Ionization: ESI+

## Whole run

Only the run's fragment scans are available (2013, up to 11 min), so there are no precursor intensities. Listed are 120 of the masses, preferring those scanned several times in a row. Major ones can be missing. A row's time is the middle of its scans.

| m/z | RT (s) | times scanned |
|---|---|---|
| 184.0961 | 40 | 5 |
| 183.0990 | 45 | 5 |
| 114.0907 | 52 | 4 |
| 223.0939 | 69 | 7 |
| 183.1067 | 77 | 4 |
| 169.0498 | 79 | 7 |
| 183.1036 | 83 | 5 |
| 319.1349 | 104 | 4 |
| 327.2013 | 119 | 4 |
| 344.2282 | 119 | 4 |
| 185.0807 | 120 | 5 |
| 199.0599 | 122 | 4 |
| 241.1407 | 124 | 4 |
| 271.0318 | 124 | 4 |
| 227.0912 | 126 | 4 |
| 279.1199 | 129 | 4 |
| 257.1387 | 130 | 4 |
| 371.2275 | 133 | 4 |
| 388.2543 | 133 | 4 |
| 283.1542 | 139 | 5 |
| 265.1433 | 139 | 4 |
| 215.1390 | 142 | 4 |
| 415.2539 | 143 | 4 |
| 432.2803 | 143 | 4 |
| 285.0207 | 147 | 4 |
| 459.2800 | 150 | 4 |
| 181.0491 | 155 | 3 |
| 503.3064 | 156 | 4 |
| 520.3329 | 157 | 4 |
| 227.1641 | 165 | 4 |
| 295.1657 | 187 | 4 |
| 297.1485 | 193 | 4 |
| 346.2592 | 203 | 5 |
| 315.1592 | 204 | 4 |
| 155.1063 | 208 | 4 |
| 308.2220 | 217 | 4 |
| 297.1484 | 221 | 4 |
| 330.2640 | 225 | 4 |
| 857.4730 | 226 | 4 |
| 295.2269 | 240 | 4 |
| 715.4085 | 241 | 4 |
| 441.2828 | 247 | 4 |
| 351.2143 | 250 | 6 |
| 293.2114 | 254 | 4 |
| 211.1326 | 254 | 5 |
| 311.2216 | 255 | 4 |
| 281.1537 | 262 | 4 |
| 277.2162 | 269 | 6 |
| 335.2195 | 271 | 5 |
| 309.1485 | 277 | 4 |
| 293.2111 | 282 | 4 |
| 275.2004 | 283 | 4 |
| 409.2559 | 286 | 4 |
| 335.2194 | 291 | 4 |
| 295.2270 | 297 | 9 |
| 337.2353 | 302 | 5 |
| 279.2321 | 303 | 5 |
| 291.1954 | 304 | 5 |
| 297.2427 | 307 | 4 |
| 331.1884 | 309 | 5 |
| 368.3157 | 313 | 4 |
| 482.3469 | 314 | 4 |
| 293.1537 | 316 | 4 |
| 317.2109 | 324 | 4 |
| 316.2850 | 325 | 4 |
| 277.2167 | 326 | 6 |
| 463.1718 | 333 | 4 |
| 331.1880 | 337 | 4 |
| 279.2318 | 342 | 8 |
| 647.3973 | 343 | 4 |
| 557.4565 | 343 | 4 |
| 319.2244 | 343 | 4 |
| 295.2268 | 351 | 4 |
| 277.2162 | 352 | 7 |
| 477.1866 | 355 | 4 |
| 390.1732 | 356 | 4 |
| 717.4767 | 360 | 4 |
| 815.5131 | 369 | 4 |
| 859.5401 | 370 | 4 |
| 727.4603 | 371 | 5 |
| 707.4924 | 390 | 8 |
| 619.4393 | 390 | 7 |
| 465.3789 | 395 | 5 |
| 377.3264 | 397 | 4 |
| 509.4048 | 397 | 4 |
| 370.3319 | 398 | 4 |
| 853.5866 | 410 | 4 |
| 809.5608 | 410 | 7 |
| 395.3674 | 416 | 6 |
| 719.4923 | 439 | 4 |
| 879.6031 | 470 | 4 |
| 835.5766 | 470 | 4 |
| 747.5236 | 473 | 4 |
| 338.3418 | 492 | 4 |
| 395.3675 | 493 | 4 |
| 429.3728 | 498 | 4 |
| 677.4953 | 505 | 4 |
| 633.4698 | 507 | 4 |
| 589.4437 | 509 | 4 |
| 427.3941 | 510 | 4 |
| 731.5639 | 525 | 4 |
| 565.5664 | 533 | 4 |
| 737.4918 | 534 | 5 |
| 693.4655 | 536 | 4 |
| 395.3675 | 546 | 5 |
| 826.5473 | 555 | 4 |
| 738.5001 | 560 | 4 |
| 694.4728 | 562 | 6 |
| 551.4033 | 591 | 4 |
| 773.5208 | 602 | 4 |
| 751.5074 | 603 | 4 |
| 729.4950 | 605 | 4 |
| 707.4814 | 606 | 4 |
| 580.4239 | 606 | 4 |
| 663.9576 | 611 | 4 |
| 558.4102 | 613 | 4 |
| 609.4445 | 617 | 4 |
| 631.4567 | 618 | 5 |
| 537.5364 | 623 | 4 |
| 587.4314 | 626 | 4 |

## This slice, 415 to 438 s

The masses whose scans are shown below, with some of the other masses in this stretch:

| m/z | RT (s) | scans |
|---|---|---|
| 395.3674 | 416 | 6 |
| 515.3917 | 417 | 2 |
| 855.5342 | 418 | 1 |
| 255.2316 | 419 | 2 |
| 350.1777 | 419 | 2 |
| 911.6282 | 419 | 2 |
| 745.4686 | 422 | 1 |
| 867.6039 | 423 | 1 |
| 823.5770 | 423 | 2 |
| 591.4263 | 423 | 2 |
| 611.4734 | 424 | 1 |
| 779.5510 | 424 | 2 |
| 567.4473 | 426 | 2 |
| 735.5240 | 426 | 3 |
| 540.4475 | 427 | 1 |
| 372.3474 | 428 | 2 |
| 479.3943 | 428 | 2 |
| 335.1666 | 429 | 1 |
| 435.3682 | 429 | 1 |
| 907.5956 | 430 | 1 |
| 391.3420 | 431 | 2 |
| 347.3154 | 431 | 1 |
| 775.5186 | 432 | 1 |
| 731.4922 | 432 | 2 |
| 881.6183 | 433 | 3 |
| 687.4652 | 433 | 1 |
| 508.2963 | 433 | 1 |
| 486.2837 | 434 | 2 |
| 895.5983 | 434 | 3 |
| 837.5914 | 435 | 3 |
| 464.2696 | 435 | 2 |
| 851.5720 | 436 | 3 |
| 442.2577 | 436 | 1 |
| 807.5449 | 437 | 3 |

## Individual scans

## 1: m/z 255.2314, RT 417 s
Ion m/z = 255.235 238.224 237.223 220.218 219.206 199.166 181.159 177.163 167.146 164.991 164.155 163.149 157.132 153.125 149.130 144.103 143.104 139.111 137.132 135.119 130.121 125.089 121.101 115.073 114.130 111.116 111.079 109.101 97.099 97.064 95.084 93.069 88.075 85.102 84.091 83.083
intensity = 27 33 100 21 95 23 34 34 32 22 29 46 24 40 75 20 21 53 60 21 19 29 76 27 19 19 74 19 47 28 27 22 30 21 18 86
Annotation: The ion is C16H31O2+. Much of the strong signal is not assigned to this ion.

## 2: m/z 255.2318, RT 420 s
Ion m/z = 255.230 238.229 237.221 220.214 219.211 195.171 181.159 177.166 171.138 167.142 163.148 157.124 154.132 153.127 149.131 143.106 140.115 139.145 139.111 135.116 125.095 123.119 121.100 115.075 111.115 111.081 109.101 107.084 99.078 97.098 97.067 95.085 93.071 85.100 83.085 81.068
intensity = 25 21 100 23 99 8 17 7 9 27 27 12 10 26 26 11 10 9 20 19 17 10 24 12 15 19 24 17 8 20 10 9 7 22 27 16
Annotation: The ion is C16H31O2+.

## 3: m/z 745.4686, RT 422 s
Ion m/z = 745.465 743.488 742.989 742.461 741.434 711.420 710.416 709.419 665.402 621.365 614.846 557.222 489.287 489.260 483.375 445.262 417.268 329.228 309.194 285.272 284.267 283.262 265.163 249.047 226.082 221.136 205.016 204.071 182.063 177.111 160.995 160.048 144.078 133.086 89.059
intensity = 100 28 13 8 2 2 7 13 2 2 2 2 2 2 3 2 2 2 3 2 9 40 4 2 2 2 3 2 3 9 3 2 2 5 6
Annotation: Small ions: 133.086 C6H13O3+, 89.059 C4H9O2+. No formula scored well. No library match.

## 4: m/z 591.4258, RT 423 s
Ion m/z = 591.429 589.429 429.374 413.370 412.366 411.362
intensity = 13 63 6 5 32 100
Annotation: Likely formula C35H58O7 ([M+H]+, ion C35H59O7+).

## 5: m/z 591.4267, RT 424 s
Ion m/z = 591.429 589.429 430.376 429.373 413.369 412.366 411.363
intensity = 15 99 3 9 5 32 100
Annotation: Ion formula probably C35H59O7+. A better scan would help confirm this.

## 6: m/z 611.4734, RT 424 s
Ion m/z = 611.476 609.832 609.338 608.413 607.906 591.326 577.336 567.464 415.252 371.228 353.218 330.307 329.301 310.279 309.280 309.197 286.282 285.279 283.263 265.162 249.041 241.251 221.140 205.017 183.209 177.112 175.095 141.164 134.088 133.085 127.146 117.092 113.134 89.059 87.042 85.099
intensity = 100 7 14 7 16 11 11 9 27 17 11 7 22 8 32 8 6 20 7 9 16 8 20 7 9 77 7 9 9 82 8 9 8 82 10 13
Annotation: Small ions: 133.085 C6H13O3+. No formula scored well. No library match.

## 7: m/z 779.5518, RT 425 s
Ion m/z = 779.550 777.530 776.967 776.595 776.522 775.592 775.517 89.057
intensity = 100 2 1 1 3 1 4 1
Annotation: Ion formula probably C39H80NaO13+. Another ion of the same compound would help confirm this.

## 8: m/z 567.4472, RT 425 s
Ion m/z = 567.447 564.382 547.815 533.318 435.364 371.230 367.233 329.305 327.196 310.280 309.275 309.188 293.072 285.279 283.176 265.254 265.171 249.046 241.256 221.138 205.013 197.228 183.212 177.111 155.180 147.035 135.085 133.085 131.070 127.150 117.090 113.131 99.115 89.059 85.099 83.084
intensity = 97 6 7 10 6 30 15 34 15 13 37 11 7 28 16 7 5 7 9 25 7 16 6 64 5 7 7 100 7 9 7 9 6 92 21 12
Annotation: Likely formula C30H62O9 ([M+H]+, ion C30H63O9+). Class: Organooxygen compounds.
Peak formulas, by exact mass:
- 83.084: C6H11+
- 89.059: C4H9O2+
- 113.131: C8H17+
- 117.090: C6H13O2+
- 131.070: C6H11O3+
- 133.085: C6H13O3+
- 155.180: C11H23+
- 177.111: C8H17O4+
- 221.138: C10H21O5+
- 285.279: C18H37O2+
- 309.188: C14H29O7+
- 329.305: C20H41O3+
- 567.447: precursor
Possible structures for C30H62O9 [M+H]+ (probability):
- CCCCCCCCCCCCCCOCCOCCOCCOCCOCCOCCOCCOCCO (0.49)
- other (0.51)

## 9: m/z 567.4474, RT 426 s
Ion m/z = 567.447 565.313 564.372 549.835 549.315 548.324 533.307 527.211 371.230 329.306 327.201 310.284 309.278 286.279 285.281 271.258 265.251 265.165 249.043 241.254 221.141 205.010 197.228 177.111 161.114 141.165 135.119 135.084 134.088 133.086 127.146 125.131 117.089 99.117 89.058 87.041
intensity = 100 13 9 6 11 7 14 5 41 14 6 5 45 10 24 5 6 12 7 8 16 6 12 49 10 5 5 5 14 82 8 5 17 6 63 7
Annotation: Likely formula C30H62O9 ([M+H]+, ion C30H63O9+). A better scan would help confirm this.
Peak formulas, by exact mass:
- 89.058: C4H9O2+
- 99.117: C7H15+
- 125.131: C9H17+
- 133.086: C6H13O3+
- 177.111: C8H17O4+
- 265.251: C18H33O+
- 309.278: C20H37O2+
- 327.201: C14H31O8+
- 567.447: precursor
Possible structures for C30H62O9 [M+H]+ (probability):
- CCCCCCCCCCCCCCOCCOCCOCCOCCOCCOCCOCCOCCO (0.32)
- other (0.68)

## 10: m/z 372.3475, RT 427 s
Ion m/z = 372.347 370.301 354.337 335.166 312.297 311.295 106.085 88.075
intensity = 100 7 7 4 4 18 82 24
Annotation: Tentatively N,N-bis(2-hydroxyethyl)octadecanamide, CCCCCCCCCCCCCCCCCC(=O)N(CCO)CCO or a related isomer (C22H45NO3, [M+H]+). Class: Fatty Acyls. A better scan would help confirm this.
Peak formulas, by exact mass:
- 88.075: C4H10NO+
- 106.085: C4H12NO2+
- 372.347: precursor

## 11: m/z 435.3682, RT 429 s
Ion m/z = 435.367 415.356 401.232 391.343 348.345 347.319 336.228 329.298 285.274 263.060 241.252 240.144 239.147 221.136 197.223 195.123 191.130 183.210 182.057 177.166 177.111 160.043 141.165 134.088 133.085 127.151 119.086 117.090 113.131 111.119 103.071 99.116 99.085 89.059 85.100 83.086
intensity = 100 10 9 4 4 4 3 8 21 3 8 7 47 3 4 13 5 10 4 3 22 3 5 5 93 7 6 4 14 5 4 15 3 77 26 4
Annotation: Likely formula C24H50O6 ([M+H]+, ion C24H51O6+). Class: Organooxygen compounds.
Peak formulas, by exact mass:
- 85.100: C6H13+
- 99.116: C7H15+
- 113.131: C8H17+
- 117.090: C6H13O2+
- 119.086: C9H11+
- 183.210: C13H27+
- 239.147: C10H23O6+ (loss of C14H28)
- 241.252: C16H33O+ (loss of C8H18O5)
- 435.367: precursor
Possible structures for C24H50O6 [M+H]+ (probability):
- CCCCCCCCCCCCCCOCCOCCOCCOCCOCCO (0.47)
- other (0.53)

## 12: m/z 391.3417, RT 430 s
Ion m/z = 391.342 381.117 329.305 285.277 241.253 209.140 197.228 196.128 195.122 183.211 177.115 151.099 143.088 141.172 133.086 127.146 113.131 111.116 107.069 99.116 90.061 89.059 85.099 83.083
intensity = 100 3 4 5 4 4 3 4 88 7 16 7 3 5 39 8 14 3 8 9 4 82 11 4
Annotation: Likely formula C22H46O5 ([M+H]+, ion C22H47O5+). Class: Organooxygen compounds.
Peak formulas, by exact mass:
- 99.116: C7H15+
- 107.069: C4H11O3+
- 113.131: C8H17+
- 183.211: C13H27+
- 195.122: C8H19O5+ (loss of C14H28)
- 285.277: C18H37O2+ (loss of C4H10O3)
- 329.305: C20H41O3+ (loss of C2H6O2)
- 391.342: precursor
Possible structures for C22H46O5 [M+H]+ (probability):
- 2-[2-[2-(2-tetradecoxyethoxy)ethoxy]ethoxy]ethanol, CCCCCCCCCCCCCCOCCOCCOCCOCCO (0.48)
- other (0.52)

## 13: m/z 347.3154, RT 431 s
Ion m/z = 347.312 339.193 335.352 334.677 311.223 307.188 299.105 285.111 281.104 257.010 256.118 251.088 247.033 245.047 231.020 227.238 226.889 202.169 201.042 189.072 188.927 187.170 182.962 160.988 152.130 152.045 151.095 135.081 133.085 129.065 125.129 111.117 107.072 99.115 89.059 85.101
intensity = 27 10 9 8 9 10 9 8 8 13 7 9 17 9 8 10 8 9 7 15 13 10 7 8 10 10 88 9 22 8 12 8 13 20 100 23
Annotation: Likely formula C20H42O4 ([M+H]+, ion C20H43O4+). Class: Organooxygen compounds.
Peak formulas, by exact mass:
- 85.101: C6H13+
- 151.095: C6H15O4+ (loss of C14H28)
- 347.312: precursor
Possible structures for C20H42O4 [M+H]+ (probability):
- 2-[2-(2-tetradecoxyethoxy)ethoxy]ethanol, CCCCCCCCCCCCCCOCCOCCOCCO (0.38)
- 2-[2-(2-tetradecan-5-yloxyethoxy)ethoxy]ethanol, CCCCCCCCCC(CCCC)OCCOCCOCCO (0.03)
- other (0.59)

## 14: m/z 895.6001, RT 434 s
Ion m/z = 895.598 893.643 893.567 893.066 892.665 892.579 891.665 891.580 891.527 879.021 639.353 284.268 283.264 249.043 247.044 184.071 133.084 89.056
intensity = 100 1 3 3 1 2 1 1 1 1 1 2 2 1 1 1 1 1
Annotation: Ion formula probably C44H88NaO16+. Another ion of the same compound would help confirm this.

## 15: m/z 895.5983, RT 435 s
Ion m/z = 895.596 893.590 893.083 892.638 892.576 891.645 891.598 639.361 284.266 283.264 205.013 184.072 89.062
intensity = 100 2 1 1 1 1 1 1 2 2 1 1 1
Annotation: Ion formula probably C44H88NaO16+. Another ion of the same compound would help confirm this.

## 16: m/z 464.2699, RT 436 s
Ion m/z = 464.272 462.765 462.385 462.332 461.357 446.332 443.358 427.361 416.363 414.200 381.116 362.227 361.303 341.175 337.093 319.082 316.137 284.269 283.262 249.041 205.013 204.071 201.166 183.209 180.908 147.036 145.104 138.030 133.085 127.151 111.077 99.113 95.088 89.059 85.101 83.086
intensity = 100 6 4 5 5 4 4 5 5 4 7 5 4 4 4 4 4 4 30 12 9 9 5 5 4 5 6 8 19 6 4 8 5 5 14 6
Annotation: Small ions: 133.085 C6H13O3+, 89.059 C4H9O2+, 85.101 C6H13+, 83.086 C6H11+. No formula scored well. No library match.

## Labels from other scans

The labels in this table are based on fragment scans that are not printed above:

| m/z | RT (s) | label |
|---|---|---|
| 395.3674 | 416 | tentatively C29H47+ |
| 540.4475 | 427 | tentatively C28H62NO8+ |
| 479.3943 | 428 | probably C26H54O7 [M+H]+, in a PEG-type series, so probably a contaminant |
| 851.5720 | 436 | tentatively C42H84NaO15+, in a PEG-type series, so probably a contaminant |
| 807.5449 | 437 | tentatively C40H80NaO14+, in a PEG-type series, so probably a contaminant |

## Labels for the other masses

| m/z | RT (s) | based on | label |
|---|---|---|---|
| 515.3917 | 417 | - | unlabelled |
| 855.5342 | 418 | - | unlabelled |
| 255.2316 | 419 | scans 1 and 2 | probably C16H31O2+ (the spectrum may be mixed) |
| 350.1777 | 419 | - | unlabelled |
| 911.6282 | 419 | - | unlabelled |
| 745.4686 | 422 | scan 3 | unlabelled |
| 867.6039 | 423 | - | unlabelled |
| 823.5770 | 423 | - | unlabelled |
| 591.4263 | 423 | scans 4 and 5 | probably C35H58O7 [M+H]+ |
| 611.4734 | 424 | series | likely a PEG-type polymer or detergent, in a series with steps of C2H4O |
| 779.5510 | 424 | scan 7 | tentatively C39H80NaO13+ |
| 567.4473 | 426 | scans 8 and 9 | probably C30H62O9 [M+H]+, in a PEG-type series, so probably a contaminant |
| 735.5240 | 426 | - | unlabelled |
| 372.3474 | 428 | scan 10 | tentatively N,N-bis(2-hydroxyethyl)octadecanamide or an isomer, C22H45NO3 [M+H]+, usually a lab contaminant |
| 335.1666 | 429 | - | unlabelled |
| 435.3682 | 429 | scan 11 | probably C24H50O6 [M+H]+, in a PEG-type series, so probably a contaminant |
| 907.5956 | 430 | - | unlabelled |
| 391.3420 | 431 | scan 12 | probably C22H46O5 [M+H]+, in a PEG-type series, so probably a contaminant |
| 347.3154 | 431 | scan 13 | probably C20H42O4 [M+H]+, in a PEG-type series, so probably a contaminant |
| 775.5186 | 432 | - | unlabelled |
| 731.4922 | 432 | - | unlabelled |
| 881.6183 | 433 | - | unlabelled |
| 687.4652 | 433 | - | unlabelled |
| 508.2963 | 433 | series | likely a PEG-type polymer or detergent, in a series with steps of C2H4O |
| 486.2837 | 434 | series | likely a PEG-type polymer or detergent, in a series with steps of C2H4O |
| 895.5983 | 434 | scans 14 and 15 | tentatively C44H88NaO16+, in a PEG-type series, so probably a contaminant |
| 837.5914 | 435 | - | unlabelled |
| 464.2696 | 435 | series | likely a PEG-type polymer or detergent, in a series with steps of C2H4O |
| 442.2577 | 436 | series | likely a PEG-type polymer or detergent, in a series with steps of C2H4O |